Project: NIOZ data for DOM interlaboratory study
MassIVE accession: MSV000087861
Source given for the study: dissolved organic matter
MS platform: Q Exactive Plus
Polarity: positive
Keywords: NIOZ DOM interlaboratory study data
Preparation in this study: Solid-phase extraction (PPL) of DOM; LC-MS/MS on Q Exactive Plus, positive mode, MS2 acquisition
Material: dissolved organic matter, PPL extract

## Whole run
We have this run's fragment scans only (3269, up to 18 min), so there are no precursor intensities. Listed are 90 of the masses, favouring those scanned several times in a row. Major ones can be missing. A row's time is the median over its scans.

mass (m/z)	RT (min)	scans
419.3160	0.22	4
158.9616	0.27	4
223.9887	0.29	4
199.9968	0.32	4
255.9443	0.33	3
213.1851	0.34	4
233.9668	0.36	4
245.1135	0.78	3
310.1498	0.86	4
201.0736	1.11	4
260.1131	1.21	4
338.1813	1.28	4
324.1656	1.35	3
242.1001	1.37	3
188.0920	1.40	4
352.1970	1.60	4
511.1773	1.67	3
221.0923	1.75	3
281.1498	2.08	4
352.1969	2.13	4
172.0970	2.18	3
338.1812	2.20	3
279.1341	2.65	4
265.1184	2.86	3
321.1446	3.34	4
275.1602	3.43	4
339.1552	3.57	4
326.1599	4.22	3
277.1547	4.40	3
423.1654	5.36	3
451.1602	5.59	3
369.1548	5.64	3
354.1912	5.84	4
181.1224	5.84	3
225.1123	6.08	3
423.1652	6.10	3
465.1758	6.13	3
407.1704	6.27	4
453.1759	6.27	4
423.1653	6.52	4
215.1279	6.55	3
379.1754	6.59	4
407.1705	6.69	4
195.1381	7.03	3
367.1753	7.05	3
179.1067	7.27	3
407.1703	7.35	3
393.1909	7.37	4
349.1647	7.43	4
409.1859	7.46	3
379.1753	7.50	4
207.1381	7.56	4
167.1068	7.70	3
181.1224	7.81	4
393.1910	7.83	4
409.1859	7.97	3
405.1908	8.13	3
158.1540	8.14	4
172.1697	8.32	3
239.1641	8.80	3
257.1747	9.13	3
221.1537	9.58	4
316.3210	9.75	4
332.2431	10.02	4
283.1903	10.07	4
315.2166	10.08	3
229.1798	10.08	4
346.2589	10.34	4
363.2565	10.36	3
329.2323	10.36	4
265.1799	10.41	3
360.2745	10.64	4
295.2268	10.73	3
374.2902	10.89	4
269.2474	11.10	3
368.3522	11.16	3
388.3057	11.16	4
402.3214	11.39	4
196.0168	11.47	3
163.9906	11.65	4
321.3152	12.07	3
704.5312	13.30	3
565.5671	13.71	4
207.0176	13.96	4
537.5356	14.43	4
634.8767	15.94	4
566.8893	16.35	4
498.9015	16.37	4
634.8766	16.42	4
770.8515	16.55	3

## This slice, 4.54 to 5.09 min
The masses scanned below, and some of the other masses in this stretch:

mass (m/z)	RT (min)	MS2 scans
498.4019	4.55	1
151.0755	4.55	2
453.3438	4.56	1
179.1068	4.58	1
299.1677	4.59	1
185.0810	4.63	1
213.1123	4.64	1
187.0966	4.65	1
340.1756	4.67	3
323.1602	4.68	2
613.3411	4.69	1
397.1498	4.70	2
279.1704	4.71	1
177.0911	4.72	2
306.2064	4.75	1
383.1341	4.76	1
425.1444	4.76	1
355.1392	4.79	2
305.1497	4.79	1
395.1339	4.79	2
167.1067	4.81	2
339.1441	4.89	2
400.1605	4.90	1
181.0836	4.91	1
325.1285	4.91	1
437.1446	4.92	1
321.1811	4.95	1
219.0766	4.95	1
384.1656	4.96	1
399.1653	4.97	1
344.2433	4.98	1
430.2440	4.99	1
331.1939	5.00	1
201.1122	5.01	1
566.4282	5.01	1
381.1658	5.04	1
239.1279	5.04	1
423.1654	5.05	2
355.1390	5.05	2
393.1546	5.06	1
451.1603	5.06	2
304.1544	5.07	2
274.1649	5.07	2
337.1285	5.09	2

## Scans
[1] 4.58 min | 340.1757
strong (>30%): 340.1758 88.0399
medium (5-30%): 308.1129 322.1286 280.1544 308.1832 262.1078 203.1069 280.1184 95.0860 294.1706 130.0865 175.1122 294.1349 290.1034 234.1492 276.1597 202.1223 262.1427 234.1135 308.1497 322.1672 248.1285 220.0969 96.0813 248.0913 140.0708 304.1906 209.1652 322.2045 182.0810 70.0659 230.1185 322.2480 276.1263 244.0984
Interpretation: Composition C17H26NO6+; not identified further.
Peak formulas, by exact mass:
  m/z 70.0659 C4H8N+
  m/z 88.0399 C3H6NO2+
  m/z 95.0860 C7H11+
  m/z 96.0813 C6H10N+
  m/z 130.0865 C6H12NO2+
  m/z 140.0708 C7H10NO2+
  m/z 175.1122 C12H15O+
  m/z 182.0810 C9H12NO3+
  m/z 202.1223 C13H16NO+
  m/z 203.1069 C13H15O2+
  m/z 220.0969 C12H14NO3+
  m/z 230.1185 C14H16NO2+
  m/z 234.1135 C13H16NO3+
  m/z 234.1492 C14H20NO2+
  m/z 244.0984 C14H14NO3+
  m/z 248.1285 C14H18NO3+ (C3H8O3 lost)
  m/z 262.1078 C14H16NO4+
  m/z 276.1597 C16H22NO3+ (CH2O2 + H2O lost)
  m/z 280.1184 C14H18NO5+ (C3H8O lost)
  m/z 280.1544 C15H22NO4+ (C2H4O2 lost)
  m/z 294.1349 C15H20NO5+ (C2H6O lost)
  m/z 294.1706 C16H24NO4+ (CH2O2 lost)
  m/z 308.1497 C16H22NO5+ (CH4O lost)
  m/z 340.1758 precursor

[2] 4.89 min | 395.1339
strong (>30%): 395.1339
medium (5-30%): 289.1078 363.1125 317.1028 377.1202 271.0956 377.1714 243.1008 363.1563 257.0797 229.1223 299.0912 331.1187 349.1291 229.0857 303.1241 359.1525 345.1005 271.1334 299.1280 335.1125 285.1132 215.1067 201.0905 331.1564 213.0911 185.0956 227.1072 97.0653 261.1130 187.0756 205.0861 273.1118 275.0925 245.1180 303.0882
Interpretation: Tentative composition C19H23O9+. This scan alone may not settle the call.
Peak formulas, by exact mass:
  m/z 97.0653 C6H9O+
  m/z 187.0756 C12H11O2+
  m/z 205.0861 C12H13O3+
  m/z 213.0911 C14H13O2+
  m/z 215.1067 C14H15O2+
  m/z 227.1072 C15H15O2+
  m/z 229.0857 C14H13O3+
  m/z 229.1223 C15H17O2+
  m/z 245.1180 C15H17O3+
  m/z 261.1130 C15H17O4+
  m/z 271.1334 C17H19O3+
  m/z 275.0925 C15H15O5+
  m/z 285.1132 C17H17O4+
  m/z 289.1078 C16H17O5+
  m/z 299.1280 C18H19O4+ (CH4O5 lost)
  m/z 303.0882 C16H15O6+ (C3H8O3 lost)
  m/z 303.1241 C17H19O5+ (C2H4O4 lost)
  m/z 317.1028 C17H17O6+ (C2H6O3 lost)
  m/z 331.1187 C18H19O6+ (CH2O2 + H2O lost)
  m/z 349.1291 C18H21O7+ (CH2O2 lost)
  m/z 395.1339 precursor

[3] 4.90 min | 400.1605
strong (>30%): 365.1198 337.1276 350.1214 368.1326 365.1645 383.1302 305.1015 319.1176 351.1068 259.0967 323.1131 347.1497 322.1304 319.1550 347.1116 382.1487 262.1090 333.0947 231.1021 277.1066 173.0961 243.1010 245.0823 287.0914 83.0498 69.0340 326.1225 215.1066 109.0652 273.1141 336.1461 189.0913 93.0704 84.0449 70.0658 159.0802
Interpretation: Tentative composition C18H26NO9+. This scan alone may not settle the call.

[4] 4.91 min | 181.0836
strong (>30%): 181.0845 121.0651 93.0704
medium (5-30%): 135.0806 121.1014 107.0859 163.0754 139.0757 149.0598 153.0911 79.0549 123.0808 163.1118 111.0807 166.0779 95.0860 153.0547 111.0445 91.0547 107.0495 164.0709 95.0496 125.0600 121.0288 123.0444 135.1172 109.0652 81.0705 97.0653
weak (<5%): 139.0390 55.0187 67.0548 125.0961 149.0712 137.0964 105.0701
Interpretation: Tentative composition C8H14NaO3+.
Peak formulas, by exact mass:
  m/z 55.0187 C3H3O+
  m/z 67.0548 C5H7+
  m/z 79.0549 C6H7+
  m/z 81.0705 C6H9+
  m/z 91.0547 C7H7+
  m/z 93.0704 C7H9+
  m/z 95.0496 C6H7O+
  m/z 95.0860 C7H11+ (CH3NaO3 lost)
  m/z 97.0653 C6H9O+ (C2H5NaO2 lost)
  m/z 105.0701 C8H9+
  m/z 107.0495 C7H7O+
  m/z 107.0859 C8H11+
  m/z 109.0652 C7H9O+
  m/z 111.0445 C6H7O2+
  m/z 111.0807 C7H11O+ (CH3NaO2 lost)
  m/z 121.0651 C8H9O+
  m/z 123.0808 C8H11O+
  m/z 125.0600 C7H9O2+
  m/z 139.0757 C8H11O2+
  m/z 181.0845 precursor

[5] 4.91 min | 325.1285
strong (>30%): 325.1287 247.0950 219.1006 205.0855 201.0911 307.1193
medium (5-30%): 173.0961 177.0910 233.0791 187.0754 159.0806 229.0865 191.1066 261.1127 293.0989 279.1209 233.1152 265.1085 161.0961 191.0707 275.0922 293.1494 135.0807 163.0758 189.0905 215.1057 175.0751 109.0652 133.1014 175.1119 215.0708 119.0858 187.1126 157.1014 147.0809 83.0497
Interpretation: Likely formula C16H20O7 ([M+H]+, ion C16H21O7+).
Peak formulas, by exact mass:
  m/z 83.0497 C5H7O+
  m/z 109.0652 C7H9O+
  m/z 119.0858 C9H11+
  m/z 133.1014 C10H13+
  m/z 135.0807 C9H11O+
  m/z 147.0809 C10H11O+
  m/z 157.1014 C12H13+
  m/z 159.0806 C11H11O+
  m/z 161.0961 C11H13O+
  m/z 163.0758 C10H11O2+
  m/z 173.0961 C12H13O+
  m/z 175.0751 C11H11O2+
  m/z 175.1119 C12H15O+
  m/z 177.0910 C11H13O2+
  m/z 187.0754 C12H11O2+
  m/z 187.1126 C13H15O+
  m/z 191.0707 C11H11O3+
  m/z 191.1066 C12H15O2+
  m/z 201.0911 C13H13O2+
  m/z 215.0708 C13H11O3+
  m/z 229.0865 C14H13O3+
  m/z 261.1127 C15H17O4+ (CH2O2 + H2O lost)
  m/z 265.1085 C14H17O5+ (C2H4O2 lost)
  m/z 275.0922 C15H15O5+
  m/z 307.1193 C16H19O6+ (H2O lost)
  m/z 325.1287 precursor

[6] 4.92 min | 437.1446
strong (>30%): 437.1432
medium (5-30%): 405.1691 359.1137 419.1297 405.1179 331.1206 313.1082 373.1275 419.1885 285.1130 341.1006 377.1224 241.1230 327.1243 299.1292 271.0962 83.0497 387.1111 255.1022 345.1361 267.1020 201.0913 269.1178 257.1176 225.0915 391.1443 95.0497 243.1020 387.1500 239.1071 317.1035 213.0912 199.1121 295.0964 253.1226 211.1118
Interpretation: Likely formula C21H24O10 ([M+H]+, ion C21H25O10+).
Peak formulas, by exact mass:
  m/z 83.0497 C5H7O+
  m/z 95.0497 C6H7O+
  m/z 199.1121 C14H15O+
  m/z 201.0913 C13H13O2+
  m/z 211.1118 C15H15O+
  m/z 213.0912 C14H13O2+
  m/z 225.0915 C15H13O2+
  m/z 239.1071 C16H15O2+
  m/z 241.1230 C16H17O2+
  m/z 243.1020 C15H15O3+
  m/z 253.1226 C17H17O2+
  m/z 255.1022 C16H15O3+
  m/z 257.1176 C16H17O3+
  m/z 267.1020 C17H15O3+
  m/z 269.1178 C17H17O3+
  m/z 285.1130 C17H17O4+
  m/z 299.1292 C18H19O4+
  m/z 313.1082 C18H17O5+
  m/z 317.1035 C17H17O6+
  m/z 327.1243 C19H19O5+
  m/z 359.1137 C19H19O7+ (C2H6O3 lost)
  m/z 437.1432 precursor

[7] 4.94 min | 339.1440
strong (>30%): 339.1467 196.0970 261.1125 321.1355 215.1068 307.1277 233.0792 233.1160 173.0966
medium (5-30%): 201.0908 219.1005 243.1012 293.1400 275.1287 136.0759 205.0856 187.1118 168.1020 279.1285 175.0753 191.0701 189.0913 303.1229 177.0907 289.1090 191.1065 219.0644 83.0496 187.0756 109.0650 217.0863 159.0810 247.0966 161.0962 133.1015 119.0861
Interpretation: Likely formula C17H22O7 ([M+H]+, ion C17H23O7+).
Peak formulas, by exact mass:
  m/z 83.0496 C5H7O+
  m/z 109.0650 C7H9O+
  m/z 119.0861 C9H11+
  m/z 133.1015 C10H13+
  m/z 159.0810 C11H11O+
  m/z 161.0962 C11H13O+
  m/z 173.0966 C12H13O+
  m/z 175.0753 C11H11O2+
  m/z 177.0907 C11H13O2+
  m/z 187.0756 C12H11O2+
  m/z 187.1118 C13H15O+
  m/z 189.0913 C12H13O2+
  m/z 191.0701 C11H11O3+
  m/z 191.1065 C12H15O2+
  m/z 201.0908 C13H13O2+
  m/z 205.0856 C12H13O3+
  m/z 215.1068 C14H15O2+
  m/z 217.0863 C13H13O3+
  m/z 247.0966 C14H15O4+ (C3H8O3 lost)
  m/z 261.1125 C15H17O4+ (C2H6O3 lost)
  m/z 275.1287 C16H19O4+ (CH2O2 + H2O lost)
  m/z 293.1400 C16H21O5+ (CH2O2 lost)
  m/z 303.1229 C17H19O5+ (2 H2O lost)
  m/z 339.1467 precursor

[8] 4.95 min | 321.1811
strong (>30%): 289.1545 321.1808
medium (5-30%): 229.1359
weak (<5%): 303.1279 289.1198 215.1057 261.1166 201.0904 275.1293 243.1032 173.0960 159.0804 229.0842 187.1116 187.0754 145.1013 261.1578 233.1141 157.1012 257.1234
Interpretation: Tentative composition C17H25N2O4+. Another ion of the same compound would help confirm this.

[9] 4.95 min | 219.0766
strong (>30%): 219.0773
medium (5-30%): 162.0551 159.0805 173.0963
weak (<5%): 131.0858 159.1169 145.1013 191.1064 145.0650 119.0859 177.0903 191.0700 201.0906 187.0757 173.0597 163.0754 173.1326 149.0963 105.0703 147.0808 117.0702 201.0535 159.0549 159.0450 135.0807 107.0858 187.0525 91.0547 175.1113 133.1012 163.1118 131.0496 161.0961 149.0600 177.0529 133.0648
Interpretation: Tentative composition C11H11N2O3+.

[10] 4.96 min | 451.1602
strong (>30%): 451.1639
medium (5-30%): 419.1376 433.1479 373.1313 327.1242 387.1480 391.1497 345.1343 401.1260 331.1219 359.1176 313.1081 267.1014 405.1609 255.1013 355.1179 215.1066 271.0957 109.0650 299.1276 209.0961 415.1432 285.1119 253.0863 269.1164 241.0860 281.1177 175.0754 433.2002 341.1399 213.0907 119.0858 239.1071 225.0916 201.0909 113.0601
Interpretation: Composition C22H27O10+; not identified further. This scan alone may not settle the call.

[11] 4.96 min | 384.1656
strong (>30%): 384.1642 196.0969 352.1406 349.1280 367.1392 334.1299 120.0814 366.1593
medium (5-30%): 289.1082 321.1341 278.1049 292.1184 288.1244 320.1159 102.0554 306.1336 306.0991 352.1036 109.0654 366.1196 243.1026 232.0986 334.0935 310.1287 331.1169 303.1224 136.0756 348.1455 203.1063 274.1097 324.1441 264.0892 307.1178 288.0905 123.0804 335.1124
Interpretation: Mass differences fit NH3 to 367.1392, CH4O to 352.1406, 2 H2O to 348.1455. Low-mass fragments fit 120.0814 C8H10N+, 109.0654 C7H9O+, 102.0554 C4H8NO2+. Possible markers: 120.0814 (phenylalanine immonium).

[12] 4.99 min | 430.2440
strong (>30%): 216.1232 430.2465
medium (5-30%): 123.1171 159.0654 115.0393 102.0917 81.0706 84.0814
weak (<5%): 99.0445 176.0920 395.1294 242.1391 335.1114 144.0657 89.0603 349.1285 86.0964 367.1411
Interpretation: Likely COC(=O)CCC(=O)OCCN1C(C)(C)CC(OC(=O)CCC(=O)OC)CC1(C)C (C21H35NO8, [M+H]+).
Chance of each structure for C21H35NO8 [M+H]+:
  COC(=O)CCC(=O)OCCN1C(C)(C)CC(OC(=O)CCC(=O)OC)CC1(C)C, p=0.76
  something else, p=0.24
Peak formulas, by exact mass:
  m/z 81.0706 C6H9+
  m/z 84.0814 C5H10N+ tetrahydropyridinium (piperidine type)
  m/z 99.0445 C5H7O2+
  m/z 102.0917 C5H12NO+
  m/z 115.0393 C5H7O3+
  m/z 123.1171 C9H15+
  m/z 159.0654 C7H11O4+
  m/z 176.0920 C7H14NO4+
  m/z 216.1232 C10H18NO4+
  m/z 430.2465 precursor

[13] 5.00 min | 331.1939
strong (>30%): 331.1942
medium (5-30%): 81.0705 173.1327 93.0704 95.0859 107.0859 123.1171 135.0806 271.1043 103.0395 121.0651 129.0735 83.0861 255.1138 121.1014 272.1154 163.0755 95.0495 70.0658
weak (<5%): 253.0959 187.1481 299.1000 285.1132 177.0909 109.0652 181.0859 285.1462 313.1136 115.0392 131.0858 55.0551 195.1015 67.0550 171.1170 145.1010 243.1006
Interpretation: Low-mass fragments fit 173.1327 C13H17+, 171.1170 C13H15+, 131.0858 C10H11+, 123.1171 C9H15+, 121.1014 C9H13+, 121.0651 C8H9O+, 115.0392 C5H7O3+, 109.0652 C7H9O+, 107.0859 C8H11+, 103.0395 C4H7O3+, 95.0859 C7H11+, 95.0495 C6H7O+, 93.0704 C7H9+, 83.0861 C6H11+, 81.0705 C6H9+, 70.0658 C4H8N+. Possible markers: 70.0658 (proline immonium).

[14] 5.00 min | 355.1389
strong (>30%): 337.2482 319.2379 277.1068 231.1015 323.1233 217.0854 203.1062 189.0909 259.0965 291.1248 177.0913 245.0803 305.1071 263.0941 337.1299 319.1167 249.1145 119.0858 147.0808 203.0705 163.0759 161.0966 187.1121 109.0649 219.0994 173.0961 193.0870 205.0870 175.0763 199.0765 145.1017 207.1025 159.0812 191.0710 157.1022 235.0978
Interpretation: Composition C17H23O8+; not identified further. Another ion of the same compound would help confirm this.
Peak formulas, by exact mass:
  m/z 109.0649 C7H9O+
  m/z 119.0858 C9H11+
  m/z 145.1017 C11H13+
  m/z 147.0808 C10H11O+
  m/z 157.1022 C12H13+
  m/z 159.0812 C11H11O+
  m/z 161.0966 C11H13O+
  m/z 163.0759 C10H11O2+
  m/z 173.0961 C12H13O+
  m/z 175.0763 C11H11O2+
  m/z 177.0913 C11H13O2+
  m/z 187.1121 C13H15O+
  m/z 189.0909 C12H13O2+
  m/z 191.0710 C11H11O3+
  m/z 193.0870 C11H13O3+
  m/z 203.0705 C12H11O3+
  m/z 205.0870 C12H13O3+
  m/z 207.1025 C12H15O3+
  m/z 231.1015 C14H15O3+
  m/z 235.0978 C13H15O4+
  m/z 259.0965 C15H15O4+
  m/z 337.1299 C17H21O7+ (H2O lost)

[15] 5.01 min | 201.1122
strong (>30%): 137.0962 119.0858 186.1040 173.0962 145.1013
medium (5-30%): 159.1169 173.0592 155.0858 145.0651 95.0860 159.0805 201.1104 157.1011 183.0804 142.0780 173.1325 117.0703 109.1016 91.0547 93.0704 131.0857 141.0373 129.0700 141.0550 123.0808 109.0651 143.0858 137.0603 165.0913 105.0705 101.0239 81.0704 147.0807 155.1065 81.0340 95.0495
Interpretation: Likely formula C10H16O4 ([M+H]+, ion C10H17O4+). This scan alone may not settle the call.
Peak formulas, by exact mass:
  m/z 81.0340 C5H5O+
  m/z 81.0704 C6H9+
  m/z 91.0547 C7H7+
  m/z 93.0704 C7H9+
  m/z 95.0495 C6H7O+
  m/z 95.0860 C7H11+
  m/z 101.0239 C4H5O3+
  m/z 105.0705 C8H9+
  m/z 109.0651 C7H9O+ (C3H8O3 lost)
  m/z 109.1016 C8H13+ (C2H4O4 lost)
  m/z 117.0703 C9H9+
  m/z 119.0858 C9H11+
  m/z 123.0808 C8H11O+ (C2H6O3 lost)
  m/z 129.0700 C10H9+
  m/z 137.0603 C8H9O2+
  m/z 137.0962 C9H13O+ (CH2O2 + H2O lost)
  m/z 141.0550 C7H9O3+ (C3H8O lost)
  m/z 147.0807 C10H11O+ (3 H2O lost)
  m/z 155.1065 C9H15O2+ (CH2O2 lost)
  m/z 165.0913 C10H13O2+ (2 H2O lost)
  m/z 201.1104 precursor

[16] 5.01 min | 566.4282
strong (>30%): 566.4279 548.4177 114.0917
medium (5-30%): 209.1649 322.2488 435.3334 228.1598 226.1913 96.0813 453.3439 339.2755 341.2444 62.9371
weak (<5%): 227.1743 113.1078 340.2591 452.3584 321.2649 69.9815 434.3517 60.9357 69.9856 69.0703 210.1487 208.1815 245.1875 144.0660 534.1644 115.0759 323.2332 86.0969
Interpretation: Tentatively O=C1CCCCCNC(=O)CCCCCNC(=O)CCCCCNC(=O)CCCCCNC(=O)CCCCCN1 (C30H55N5O5, [M+H]+).
Chance of each structure for C30H55N5O5 [M+H]+:
  O=C1CCCCCNC(=O)CCCCCNC(=O)CCCCCNC(=O)CCCCCNC(=O)CCCCCN1, p=0.58
  something else, p=0.42
Peak formulas, by exact mass:
  m/z 96.0813 C6H10N+
  m/z 113.1078 C6H13N2+
  m/z 114.0917 C6H12NO+
  m/z 209.1649 C12H21N2O+
  m/z 226.1913 C12H24N3O+
  m/z 228.1598 C12H22NO3+
  m/z 321.2649 C17H37O5+
  m/z 341.2444 C18H33N2O4+
  m/z 435.3334 C24H43N4O3+
  m/z 453.3439 C24H45N4O4+
  m/z 548.4177 C30H54N5O4+ (H2O lost)
  m/z 566.4279 precursor

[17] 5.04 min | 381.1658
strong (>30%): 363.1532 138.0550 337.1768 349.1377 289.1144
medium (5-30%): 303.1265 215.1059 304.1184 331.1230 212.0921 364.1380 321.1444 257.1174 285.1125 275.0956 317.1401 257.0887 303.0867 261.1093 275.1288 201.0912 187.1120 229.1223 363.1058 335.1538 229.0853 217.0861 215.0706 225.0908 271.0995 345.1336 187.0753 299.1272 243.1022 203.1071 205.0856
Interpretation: Mass differences fit CO2 to 337.1768, C2H4O2 to 321.1444. Low-mass fragments fit 138.0550 C7H8NO2+.

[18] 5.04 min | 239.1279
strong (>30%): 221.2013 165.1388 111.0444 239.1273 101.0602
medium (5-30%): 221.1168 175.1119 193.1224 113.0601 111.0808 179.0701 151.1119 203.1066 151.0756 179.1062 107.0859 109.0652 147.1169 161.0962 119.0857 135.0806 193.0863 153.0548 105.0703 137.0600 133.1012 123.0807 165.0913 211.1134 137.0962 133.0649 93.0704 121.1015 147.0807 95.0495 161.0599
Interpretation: Composition C13H19O4+; not identified further.
Peak formulas, by exact mass:
  m/z 93.0704 C7H9+
  m/z 95.0495 C6H7O+
  m/z 101.0602 C5H9O2+
  m/z 105.0703 C8H9+
  m/z 107.0859 C8H11+
  m/z 109.0652 C7H9O+
  m/z 111.0444 C6H7O2+
  m/z 111.0808 C7H11O+
  m/z 113.0601 C6H9O2+
  m/z 119.0857 C9H11+
  m/z 121.1015 C9H13+
  m/z 123.0807 C8H11O+
  m/z 133.0649 C9H9O+
  m/z 133.1012 C10H13+
  m/z 135.0806 C9H11O+
  m/z 137.0600 C8H9O2+
  m/z 137.0962 C9H13O+
  m/z 147.0807 C10H11O+ (C3H8O3 lost)
  m/z 147.1169 C11H15+ (C2H4O4 lost)
  m/z 151.0756 C9H11O2+ (C4H8O2 lost)
  m/z 151.1119 C10H15O+ (C3H4O3 lost)
  m/z 153.0548 C8H9O3+ (C5H10O lost)
  m/z 161.0599 C10H9O2+
  m/z 161.0962 C11H13O+ (C2H6O3 lost)
  m/z 165.0913 C10H13O2+ (C3H6O2 lost)
  m/z 175.1119 C12H15O+ (CH2O2 + H2O lost)
  m/z 179.0701 C10H11O3+ (C3H8O lost)
  m/z 193.0863 C11H13O3+ (C2H6O lost)
  m/z 193.1224 C12H17O2+ (CH2O2 lost)
  m/z 203.1066 C13H15O2+ (2 H2O lost)
  m/z 239.1273 precursor

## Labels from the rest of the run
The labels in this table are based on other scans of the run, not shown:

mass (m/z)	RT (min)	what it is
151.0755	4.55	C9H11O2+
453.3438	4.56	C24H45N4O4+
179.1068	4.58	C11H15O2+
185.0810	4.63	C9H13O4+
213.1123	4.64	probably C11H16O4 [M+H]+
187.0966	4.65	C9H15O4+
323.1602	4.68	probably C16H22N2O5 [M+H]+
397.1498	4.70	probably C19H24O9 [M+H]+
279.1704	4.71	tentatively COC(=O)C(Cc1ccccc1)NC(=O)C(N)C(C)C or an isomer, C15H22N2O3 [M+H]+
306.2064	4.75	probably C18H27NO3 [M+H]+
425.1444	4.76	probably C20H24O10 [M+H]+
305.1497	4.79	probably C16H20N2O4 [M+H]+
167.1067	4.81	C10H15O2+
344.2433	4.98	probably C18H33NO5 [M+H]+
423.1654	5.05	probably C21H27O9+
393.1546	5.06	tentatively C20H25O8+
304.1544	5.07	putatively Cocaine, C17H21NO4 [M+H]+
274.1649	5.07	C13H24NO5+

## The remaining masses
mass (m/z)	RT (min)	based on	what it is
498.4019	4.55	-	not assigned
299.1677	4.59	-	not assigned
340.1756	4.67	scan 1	C17H26NO6+
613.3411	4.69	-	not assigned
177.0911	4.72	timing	probably [M+H-2H2O]+ of the molecule that gives 213.1123 (C11H16O4)
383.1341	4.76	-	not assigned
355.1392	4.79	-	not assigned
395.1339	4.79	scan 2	tentatively C19H23O9+
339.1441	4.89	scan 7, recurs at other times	probably C17H22O7 [M+H]+ (perhaps background, or a peak's tail)
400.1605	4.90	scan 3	tentatively C18H26NO9+
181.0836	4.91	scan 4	tentatively C8H14NaO3+
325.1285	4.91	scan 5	probably C16H20O7 [M+H]+
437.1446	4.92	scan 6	probably C21H24O10 [M+H]+
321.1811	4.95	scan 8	tentatively C17H25N2O4+
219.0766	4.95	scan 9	tentatively C11H11N2O3+
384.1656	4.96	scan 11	not assigned
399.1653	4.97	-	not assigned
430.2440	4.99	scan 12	likely COC(=O)CCC(=O)OCCN1C(C)(C)CC(OC(=O)CCC(=O)OC)CC1(C)C, C21H35NO8 [M+H]+, usually a lab contaminant
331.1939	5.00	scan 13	not assigned
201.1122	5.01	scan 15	probably C10H16O4 [M+H]+
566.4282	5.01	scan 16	tentatively O=C1CCCCCNC(=O)CCCCCNC(=O)CCCCCNC(=O)CCCCCNC(=O)CCCCCN1, C30H55N5O5 [M+H]+, usually a lab contaminant
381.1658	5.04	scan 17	not assigned
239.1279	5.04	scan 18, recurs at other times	C13H19O4+ (perhaps background, or a peak's tail)
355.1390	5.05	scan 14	probably C17H23O8+
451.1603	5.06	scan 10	probably C22H27O10+
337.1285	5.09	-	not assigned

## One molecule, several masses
- At 4.64 min, 2 masses probably come from one molecule, C11H16O4: 213.1123 [M+H]+ and 177.0911 [M+H-2H2O]+.